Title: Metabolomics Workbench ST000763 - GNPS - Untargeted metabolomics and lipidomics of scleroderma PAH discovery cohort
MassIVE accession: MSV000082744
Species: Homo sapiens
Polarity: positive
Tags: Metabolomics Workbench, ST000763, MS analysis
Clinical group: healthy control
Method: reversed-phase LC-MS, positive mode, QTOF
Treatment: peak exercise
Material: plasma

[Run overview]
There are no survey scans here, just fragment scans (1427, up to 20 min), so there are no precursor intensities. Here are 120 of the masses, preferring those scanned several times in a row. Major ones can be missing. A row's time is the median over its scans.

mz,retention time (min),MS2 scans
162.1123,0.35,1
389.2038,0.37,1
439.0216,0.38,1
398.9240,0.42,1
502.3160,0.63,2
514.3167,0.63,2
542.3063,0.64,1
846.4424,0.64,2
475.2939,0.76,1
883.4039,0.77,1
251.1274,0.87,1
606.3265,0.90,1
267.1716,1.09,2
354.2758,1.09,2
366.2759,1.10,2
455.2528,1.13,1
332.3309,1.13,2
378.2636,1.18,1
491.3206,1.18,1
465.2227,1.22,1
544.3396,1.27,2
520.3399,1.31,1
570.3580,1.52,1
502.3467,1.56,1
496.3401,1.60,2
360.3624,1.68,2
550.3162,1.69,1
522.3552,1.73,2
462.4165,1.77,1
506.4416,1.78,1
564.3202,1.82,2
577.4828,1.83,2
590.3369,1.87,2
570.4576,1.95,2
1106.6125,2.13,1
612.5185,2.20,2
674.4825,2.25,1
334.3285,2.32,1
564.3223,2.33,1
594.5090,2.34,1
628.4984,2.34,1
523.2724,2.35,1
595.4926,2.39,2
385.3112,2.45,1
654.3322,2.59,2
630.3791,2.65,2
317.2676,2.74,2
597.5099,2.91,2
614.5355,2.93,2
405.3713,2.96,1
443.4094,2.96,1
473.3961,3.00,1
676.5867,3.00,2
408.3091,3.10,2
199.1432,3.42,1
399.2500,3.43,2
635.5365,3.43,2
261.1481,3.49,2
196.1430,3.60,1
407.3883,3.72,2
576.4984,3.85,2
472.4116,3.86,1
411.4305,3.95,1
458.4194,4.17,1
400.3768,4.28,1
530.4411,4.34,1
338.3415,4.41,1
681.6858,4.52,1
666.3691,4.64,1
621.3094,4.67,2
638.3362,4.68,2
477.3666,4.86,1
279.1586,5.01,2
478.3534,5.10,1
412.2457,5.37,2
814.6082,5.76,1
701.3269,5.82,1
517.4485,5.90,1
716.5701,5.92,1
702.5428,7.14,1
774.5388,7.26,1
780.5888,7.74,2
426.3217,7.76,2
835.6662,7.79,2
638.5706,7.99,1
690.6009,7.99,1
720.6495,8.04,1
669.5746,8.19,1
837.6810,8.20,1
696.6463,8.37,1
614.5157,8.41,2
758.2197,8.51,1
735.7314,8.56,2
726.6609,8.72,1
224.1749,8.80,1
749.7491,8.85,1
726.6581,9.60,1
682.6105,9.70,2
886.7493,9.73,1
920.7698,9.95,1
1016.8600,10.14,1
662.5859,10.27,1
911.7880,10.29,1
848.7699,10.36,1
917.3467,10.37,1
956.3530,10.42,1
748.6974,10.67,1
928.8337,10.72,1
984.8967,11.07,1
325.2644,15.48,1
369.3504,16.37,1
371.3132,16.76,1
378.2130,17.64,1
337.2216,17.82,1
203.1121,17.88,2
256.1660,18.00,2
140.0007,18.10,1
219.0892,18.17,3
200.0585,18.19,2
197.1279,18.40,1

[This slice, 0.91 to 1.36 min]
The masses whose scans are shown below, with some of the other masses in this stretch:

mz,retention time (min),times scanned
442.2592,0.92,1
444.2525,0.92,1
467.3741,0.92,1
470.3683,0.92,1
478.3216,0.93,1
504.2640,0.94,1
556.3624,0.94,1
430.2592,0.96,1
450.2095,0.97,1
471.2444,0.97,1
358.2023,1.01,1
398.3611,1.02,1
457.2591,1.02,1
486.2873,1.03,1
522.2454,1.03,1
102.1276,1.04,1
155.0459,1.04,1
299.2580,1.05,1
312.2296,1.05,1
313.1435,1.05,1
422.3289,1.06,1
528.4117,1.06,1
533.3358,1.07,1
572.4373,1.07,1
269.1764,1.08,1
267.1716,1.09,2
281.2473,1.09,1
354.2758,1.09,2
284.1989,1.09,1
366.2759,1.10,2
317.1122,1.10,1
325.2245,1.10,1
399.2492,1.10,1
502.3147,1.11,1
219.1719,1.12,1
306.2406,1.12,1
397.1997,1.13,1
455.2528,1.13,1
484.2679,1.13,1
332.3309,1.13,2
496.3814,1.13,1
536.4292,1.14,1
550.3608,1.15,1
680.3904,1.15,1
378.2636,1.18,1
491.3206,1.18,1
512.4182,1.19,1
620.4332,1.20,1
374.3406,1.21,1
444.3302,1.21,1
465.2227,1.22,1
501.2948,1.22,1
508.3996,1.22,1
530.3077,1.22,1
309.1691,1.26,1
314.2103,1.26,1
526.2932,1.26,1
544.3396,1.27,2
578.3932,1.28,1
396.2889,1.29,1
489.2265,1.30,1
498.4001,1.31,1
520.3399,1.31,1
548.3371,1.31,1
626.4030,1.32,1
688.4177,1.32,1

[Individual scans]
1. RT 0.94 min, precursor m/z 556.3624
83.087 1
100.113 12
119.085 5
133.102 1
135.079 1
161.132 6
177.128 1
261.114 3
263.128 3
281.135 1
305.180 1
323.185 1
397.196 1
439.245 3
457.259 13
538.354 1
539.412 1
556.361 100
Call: Formula candidates: C33H50NO6+ 0.60; C26H55NO9P+ 0.38. If C33H50NO6+: fragments: 538.354 C33H48NO5+, 457.259 C27H37O6+, 439.245 C27H35O5+, 323.185 C18H27O5+, 263.128 C15H19O4+, 261.114 C15H17O4+, 177.128 C12H17O+, 161.132 C12H17+, 135.079 C9H11O+, 133.102 C10H13+, 119.085 C9H11+, 100.113 C6H14N+, 83.087 C6H11+.

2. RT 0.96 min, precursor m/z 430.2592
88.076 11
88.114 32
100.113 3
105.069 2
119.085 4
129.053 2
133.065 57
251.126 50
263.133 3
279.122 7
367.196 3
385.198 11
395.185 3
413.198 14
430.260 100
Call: Fragments with one fitting formula: 119.085 C9H11+, 88.076 C4H10NO+.

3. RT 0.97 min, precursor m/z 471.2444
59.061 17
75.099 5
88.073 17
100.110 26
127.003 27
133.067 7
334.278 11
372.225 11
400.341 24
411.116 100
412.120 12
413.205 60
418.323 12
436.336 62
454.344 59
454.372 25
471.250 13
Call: Fragments with one fitting formula: 127.003 C5H3O4+, 59.061 C2H7N2+.

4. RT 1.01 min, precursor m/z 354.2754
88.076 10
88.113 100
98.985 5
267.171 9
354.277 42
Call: Formula candidates: C19H36N3O3+ 0.53. Top candidate: [M+H]+ of C19H35N3O3. If C19H36N3O3+: assigned product ions: 267.171 C14H23N2O3+, 88.113 C5H14N+, 88.076 C4H10NO+.

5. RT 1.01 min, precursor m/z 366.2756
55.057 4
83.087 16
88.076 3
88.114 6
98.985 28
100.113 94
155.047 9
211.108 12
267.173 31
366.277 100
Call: Tentative composition C18H41NO4P+. Estimated probability 0.69. Class: Organic phosphoric acids and derivatives.
Peaks:
366.277 = precursor
267.173 = C12H28O4P+ loss of C6H13N
155.047 = C4H12O4P+
100.113 = C6H14N+
98.985 = H4O4P+

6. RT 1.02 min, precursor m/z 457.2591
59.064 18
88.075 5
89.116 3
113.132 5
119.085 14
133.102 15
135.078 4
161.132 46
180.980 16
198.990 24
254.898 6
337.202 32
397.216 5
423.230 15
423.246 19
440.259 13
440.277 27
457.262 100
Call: Tentative composition C27H37O6+. Another ion of the same compound would help confirm this.

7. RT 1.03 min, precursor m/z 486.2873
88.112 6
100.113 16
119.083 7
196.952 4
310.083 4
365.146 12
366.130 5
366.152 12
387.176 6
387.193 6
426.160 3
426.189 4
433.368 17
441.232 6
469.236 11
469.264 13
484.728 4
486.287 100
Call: Neutral losses: C2H7N to 441.232. Fragments with one fitting formula: 100.113 C6H14N+, 88.112 C5H14N+.

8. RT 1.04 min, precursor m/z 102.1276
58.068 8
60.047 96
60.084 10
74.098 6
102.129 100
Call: Tentative composition C6H16N+.

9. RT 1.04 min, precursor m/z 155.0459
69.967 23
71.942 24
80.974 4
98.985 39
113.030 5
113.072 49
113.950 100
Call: Reads as inorganic or metal-containing ion. Estimated probability 0.80.

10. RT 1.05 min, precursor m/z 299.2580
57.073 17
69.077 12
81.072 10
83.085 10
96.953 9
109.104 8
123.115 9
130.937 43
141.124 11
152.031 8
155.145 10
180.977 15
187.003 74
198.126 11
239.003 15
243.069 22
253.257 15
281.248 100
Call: Tentative composition C18H35O3+. This scan alone may not settle the call.

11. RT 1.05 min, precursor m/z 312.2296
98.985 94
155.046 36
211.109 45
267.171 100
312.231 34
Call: C14H35NO4P+; most likely C14H31O4P as [M+NH4]+. No structure assigned. Estimated probability 0.71.
Possible structures for C14H31O4P [M+NH4]+ (probability):
dibutyl hexyl phosphate, CCCCCCOP(=O)(OCCCC)OCCCC (0.11)
butyl ethyl octyl phosphate, CCCCCCCCOP(=O)(OCC)OCCCC (0.04)
none of these (0.85)
Peaks:
312.231 = precursor
267.171 = C12H28O4P+ loss of C2H7N
211.109 = C8H20O4P+
98.985 = H4O4P+

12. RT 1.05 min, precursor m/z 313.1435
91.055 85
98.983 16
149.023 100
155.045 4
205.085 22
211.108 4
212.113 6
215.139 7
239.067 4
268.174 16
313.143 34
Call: Likely Benzyl butyl phthalate, CCCCOC(=O)c1ccccc1C(=O)OCc1ccccc1 or a close isomer (C19H20O4, [M+H]+). Estimated probability 0.89. Class: Benzene and substituted derivatives.
Peaks:
313.143 = precursor
205.085 = C12H13O3+
149.023 = C8H5O3+
91.055 = C7H7+

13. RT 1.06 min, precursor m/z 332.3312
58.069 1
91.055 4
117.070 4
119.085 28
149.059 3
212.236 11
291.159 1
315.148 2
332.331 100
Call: Likely dodecyl-[(4-ethylphenyl)methyl]-dimethylazanium, CCCCCCCCCCCC[N+](C)(C)Cc1ccc(CC)cc1 or a close isomer (C23H42N, [M]+). Estimated probability 0.71. Class: Benzene and substituted derivatives.
Peaks:
332.331 = precursor
212.236 = C14H30N+
119.085 = C9H11+
117.070 = C9H9+
91.055 = C7H7+

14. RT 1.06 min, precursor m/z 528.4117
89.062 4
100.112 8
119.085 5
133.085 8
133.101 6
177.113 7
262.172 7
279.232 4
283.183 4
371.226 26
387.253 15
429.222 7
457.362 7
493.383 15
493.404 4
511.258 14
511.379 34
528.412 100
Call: Tentative composition C26H58NO9+.

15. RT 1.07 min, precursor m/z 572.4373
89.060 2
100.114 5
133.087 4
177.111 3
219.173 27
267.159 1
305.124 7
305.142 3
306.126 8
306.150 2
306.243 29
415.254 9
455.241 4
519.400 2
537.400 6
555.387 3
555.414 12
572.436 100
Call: Tentative composition C28H62NO10+. Estimated probability 0.81.
Peaks:
572.436 = precursor
555.414 = C28H59O10+ loss of NH3
537.400 = C28H57O9+ loss of H2O + NH3
415.254 = C18H39O10+
306.243 = C19H32NO2+
267.159 = C15H23O4+
177.111 = C8H17O4+
133.087 = C6H13O3+
89.060 = C4H9O2+

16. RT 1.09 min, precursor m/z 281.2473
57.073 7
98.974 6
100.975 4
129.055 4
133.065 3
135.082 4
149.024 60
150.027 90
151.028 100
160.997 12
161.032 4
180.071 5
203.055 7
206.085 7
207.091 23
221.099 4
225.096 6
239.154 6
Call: The ion is C18H33O2+. This scan alone may not settle the call. Some main peaks are unassigned, so the spectrum may be mixed.

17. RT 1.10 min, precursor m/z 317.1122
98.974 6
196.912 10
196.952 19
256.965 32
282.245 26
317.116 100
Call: Tentative composition C14H22O6P+. May be an in-source fragment.

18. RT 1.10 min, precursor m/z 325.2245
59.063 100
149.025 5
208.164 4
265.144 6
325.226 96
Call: The ion is C14H34N2O4P+. Another ion of the same compound would help confirm this.

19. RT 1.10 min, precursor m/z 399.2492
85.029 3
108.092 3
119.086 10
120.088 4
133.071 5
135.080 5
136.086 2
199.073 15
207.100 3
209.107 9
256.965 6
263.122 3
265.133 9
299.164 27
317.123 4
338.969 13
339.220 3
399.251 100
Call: Tentatively Tri(butoxyethyl)phosphate, CCCCOCCOP(=O)(OCCOCCCC)OCCOCCCC (C18H39O7P, [M+H]+). Estimated probability 0.58.
Possible structures for C18H39O7P [M+H]+ (probability):
Tri(butoxyethyl)phosphate, CCCCOCCOP(=O)(OCCOCCCC)OCCOCCCC (0.64)
none of these (0.36)
Peaks:
399.251 = precursor
299.164 = C12H28O6P+
199.073 = C6H16O5P+
135.080 = C9H11O+
119.086 = C9H11+
85.029 = C4H5O2+

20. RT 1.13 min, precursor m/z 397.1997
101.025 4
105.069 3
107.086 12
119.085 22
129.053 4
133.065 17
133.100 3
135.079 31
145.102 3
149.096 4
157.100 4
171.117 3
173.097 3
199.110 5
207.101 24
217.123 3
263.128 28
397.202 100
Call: Tentative composition C24H29O5+. Estimated probability 0.58.
Possible structures for C24H30O6 [M+H-H2O]+ (probability):
Dimethyldibenzylidene sorbitol, Cc1ccc(C2OC3COC(c4ccc(C)c(C)c4)OC3C(C(O)CO)O2)cc1C (0.10)
Cc1cc(C)cc(C2OC3COC(c4cc(C)cc(C)c4)OC3C(C(O)CO)O2)c1 (0.03)
none of these (0.87)
Peaks:
397.202 = precursor
263.128 = C15H19O4+
217.123 = C14H17O2+
207.101 = C12H15O3+
173.097 = C12H13O+
171.117 = C13H15+
157.100 = C12H13+
149.096 = C10H13O+
145.102 = C11H13+
133.100 = C10H13+
133.065 = C9H9O+
119.085 = C9H11+
107.086 = C8H11+
105.069 = C8H9+

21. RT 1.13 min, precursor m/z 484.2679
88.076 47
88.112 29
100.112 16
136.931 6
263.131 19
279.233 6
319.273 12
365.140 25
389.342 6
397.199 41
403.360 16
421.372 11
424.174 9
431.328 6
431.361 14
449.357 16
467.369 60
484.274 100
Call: Fragments with one fitting formula: 100.112 C6H14N+, 88.112 C5H14N+, 88.076 C4H10NO+.

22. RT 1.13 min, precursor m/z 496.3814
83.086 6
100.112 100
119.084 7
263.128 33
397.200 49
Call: Fragments with one fitting formula: 100.112 C6H14N+, 83.086 C6H11+.

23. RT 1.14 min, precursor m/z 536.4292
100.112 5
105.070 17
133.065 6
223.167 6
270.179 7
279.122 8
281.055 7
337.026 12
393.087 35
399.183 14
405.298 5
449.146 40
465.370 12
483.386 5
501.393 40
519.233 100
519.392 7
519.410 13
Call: Tentative composition C32H58NO5+. This scan alone may not settle the call.

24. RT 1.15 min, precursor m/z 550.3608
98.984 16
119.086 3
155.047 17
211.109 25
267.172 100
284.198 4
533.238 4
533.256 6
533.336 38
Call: Tentative composition C24H58NO8P2+. Another ion of the same compound would help confirm this. Estimated probability 0.76.
Peaks:
533.336 = C24H55O8P2+ loss of NH3
284.198 = C12H31NO4P+
267.172 = C12H28O4P+
211.109 = C8H20O4P+
155.047 = C4H12O4P+
98.984 = H4O4P+

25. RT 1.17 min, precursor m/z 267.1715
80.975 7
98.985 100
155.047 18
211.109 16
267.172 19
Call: C12H27O4P, seen as [M+H]+; assigned to Tributyl phosphate, CCCCOP(=O)(OCCCC)OCCCC. Estimated probability 0.92. Class: Organic phosphoric acids and derivatives.
Possible structures for C12H27O4P [M+H]+ (probability):
Tributyl phosphate, CCCCOP(=O)(OCCCC)OCCCC (0.92)
none of these (0.08)
Peaks:
267.172 = precursor
211.109 = C8H20O4P+ from *OP(=O)(OCCCC)OCCCC
155.047 = C4H12O4P+
98.985 = H4O4P+
80.975 = H2O3P+

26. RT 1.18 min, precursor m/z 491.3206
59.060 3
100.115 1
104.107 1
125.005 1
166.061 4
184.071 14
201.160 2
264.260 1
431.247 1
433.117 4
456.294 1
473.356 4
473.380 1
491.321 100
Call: Fragments with one fitting formula: 104.107 C5H14NO+, 59.060 C2H7N2+.

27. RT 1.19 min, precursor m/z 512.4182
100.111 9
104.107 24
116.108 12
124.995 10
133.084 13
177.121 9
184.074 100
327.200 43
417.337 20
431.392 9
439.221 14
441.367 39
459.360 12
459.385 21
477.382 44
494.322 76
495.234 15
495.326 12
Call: Neutral losses: H2O + NH3 to 477.382. Fragments with one fitting formula: 116.108 C6H14NO+, 104.107 C5H14NO+.

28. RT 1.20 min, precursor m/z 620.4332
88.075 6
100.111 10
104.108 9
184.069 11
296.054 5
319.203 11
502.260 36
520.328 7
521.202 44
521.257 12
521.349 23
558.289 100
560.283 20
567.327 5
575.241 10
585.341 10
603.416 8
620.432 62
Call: Fragments with one fitting formula: 104.108 C5H14NO+, 88.075 C4H10NO+.

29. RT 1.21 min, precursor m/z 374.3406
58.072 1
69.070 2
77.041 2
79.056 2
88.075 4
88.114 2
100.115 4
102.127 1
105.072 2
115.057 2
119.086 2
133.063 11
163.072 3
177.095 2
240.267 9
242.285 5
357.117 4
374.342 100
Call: Fragments with one fitting formula: 119.086 C9H11+, 102.127 C6H16N+, 88.075 C4H10NO+, 69.070 C5H9+.

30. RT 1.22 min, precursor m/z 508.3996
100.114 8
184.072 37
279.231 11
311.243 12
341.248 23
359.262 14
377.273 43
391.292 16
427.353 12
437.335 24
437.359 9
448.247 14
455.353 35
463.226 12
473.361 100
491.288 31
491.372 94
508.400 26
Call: Neutral losses: NH3 to 491.372, H2O + NH3 to 473.361.

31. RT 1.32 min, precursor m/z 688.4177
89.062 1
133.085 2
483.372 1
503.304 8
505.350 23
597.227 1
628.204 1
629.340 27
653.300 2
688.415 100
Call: Tentatively the lipid PC 25:1;O2 (C33H64NO10P, [M+Na]+). Estimated probability 0.54.
Peaks:
688.415 = precursor
629.340 = C30H55NaO10P+ loss of C3H9N
133.085 = C6H13O3+

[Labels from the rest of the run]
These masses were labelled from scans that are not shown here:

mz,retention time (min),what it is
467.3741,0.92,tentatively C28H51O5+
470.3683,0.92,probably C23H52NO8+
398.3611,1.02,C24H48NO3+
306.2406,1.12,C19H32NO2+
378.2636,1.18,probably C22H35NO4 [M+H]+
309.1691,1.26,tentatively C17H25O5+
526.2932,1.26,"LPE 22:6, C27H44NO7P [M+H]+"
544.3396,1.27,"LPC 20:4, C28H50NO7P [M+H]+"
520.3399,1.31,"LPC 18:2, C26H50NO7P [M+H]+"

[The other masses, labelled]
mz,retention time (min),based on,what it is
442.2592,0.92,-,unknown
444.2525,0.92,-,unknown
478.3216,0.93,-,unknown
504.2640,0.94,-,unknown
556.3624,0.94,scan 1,unknown
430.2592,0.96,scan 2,unknown
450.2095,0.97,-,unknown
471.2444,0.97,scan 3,unknown
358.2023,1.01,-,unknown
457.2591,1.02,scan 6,tentatively C27H37O6+
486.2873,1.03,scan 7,unknown
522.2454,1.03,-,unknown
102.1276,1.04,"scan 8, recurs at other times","tentatively C6H16N+ (perhaps background, or a peak's tail)"
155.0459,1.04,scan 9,probably an inorganic or metal-containing ion
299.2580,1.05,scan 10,tentatively C18H35O3+
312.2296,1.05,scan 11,probably C14H31O4P [M+NH4]+
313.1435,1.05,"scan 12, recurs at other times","likely Benzyl butyl phthalate or an isomer, C19H20O4 [M+H]+, usually a lab contaminant (perhaps background, or a peak's tail)"
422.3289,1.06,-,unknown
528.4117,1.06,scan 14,tentatively C26H58NO9+
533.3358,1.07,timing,"probably [2M+H]+ of the molecule that gives 267.1716 (Tributyl phosphate), usually a lab contaminant"
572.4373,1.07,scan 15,tentatively C28H62NO10+
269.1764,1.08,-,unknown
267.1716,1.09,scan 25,"Tributyl phosphate, C12H27O4P [M+H]+, usually a lab contaminant"
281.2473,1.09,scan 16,probably C18H33O2+ (the spectrum may be mixed)
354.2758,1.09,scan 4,unknown
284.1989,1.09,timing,"probably [M+NH4]+ of the molecule that gives 267.1716 (Tributyl phosphate), usually a lab contaminant"
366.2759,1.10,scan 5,tentatively C18H41NO4P+
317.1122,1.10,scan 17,tentatively C14H22O6P+
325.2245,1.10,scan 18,probably C14H34N2O4P+
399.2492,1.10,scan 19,"tentatively Tri(butoxyethyl)phosphate, C18H39O7P [M+H]+, usually a lab contaminant"
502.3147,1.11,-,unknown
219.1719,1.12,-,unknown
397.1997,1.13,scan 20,tentatively C24H29O5+
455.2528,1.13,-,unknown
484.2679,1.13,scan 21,unknown
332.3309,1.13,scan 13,"likely dodecyl-[(4-ethylphenyl)methyl]-dimethylazanium or an isomer, C23H42N [M]+, usually a lab contaminant"
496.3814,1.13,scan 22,unknown
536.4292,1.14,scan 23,tentatively C32H58NO5+
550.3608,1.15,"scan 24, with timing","probably [2M+NH4]+ of the molecule that gives 267.1716 (Tributyl phosphate), usually a lab contaminant"
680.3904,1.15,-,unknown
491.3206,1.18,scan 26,unknown
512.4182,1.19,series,"probably a PEG-type polymer or detergent, in a series 44.026 Da apart in neutral mass"
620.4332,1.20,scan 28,unknown
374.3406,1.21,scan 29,unknown
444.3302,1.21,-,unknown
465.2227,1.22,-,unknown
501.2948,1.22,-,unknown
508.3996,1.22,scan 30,unknown
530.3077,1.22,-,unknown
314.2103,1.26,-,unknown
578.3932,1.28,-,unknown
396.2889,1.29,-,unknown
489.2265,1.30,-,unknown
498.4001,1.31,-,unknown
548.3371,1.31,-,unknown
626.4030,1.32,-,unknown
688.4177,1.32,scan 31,"tentatively PC 25:1;O2, C33H64NO10P [M+Na]+"

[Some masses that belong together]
- At 1.09 min, 4 masses probably come from one molecule, Tributyl phosphate (C12H27O4P), usually a lab contaminant: 267.1716 [M+H]+, 284.1989 [M+NH4]+, 533.3358 [2M+H]+ and 550.3608 [2M+NH4]+.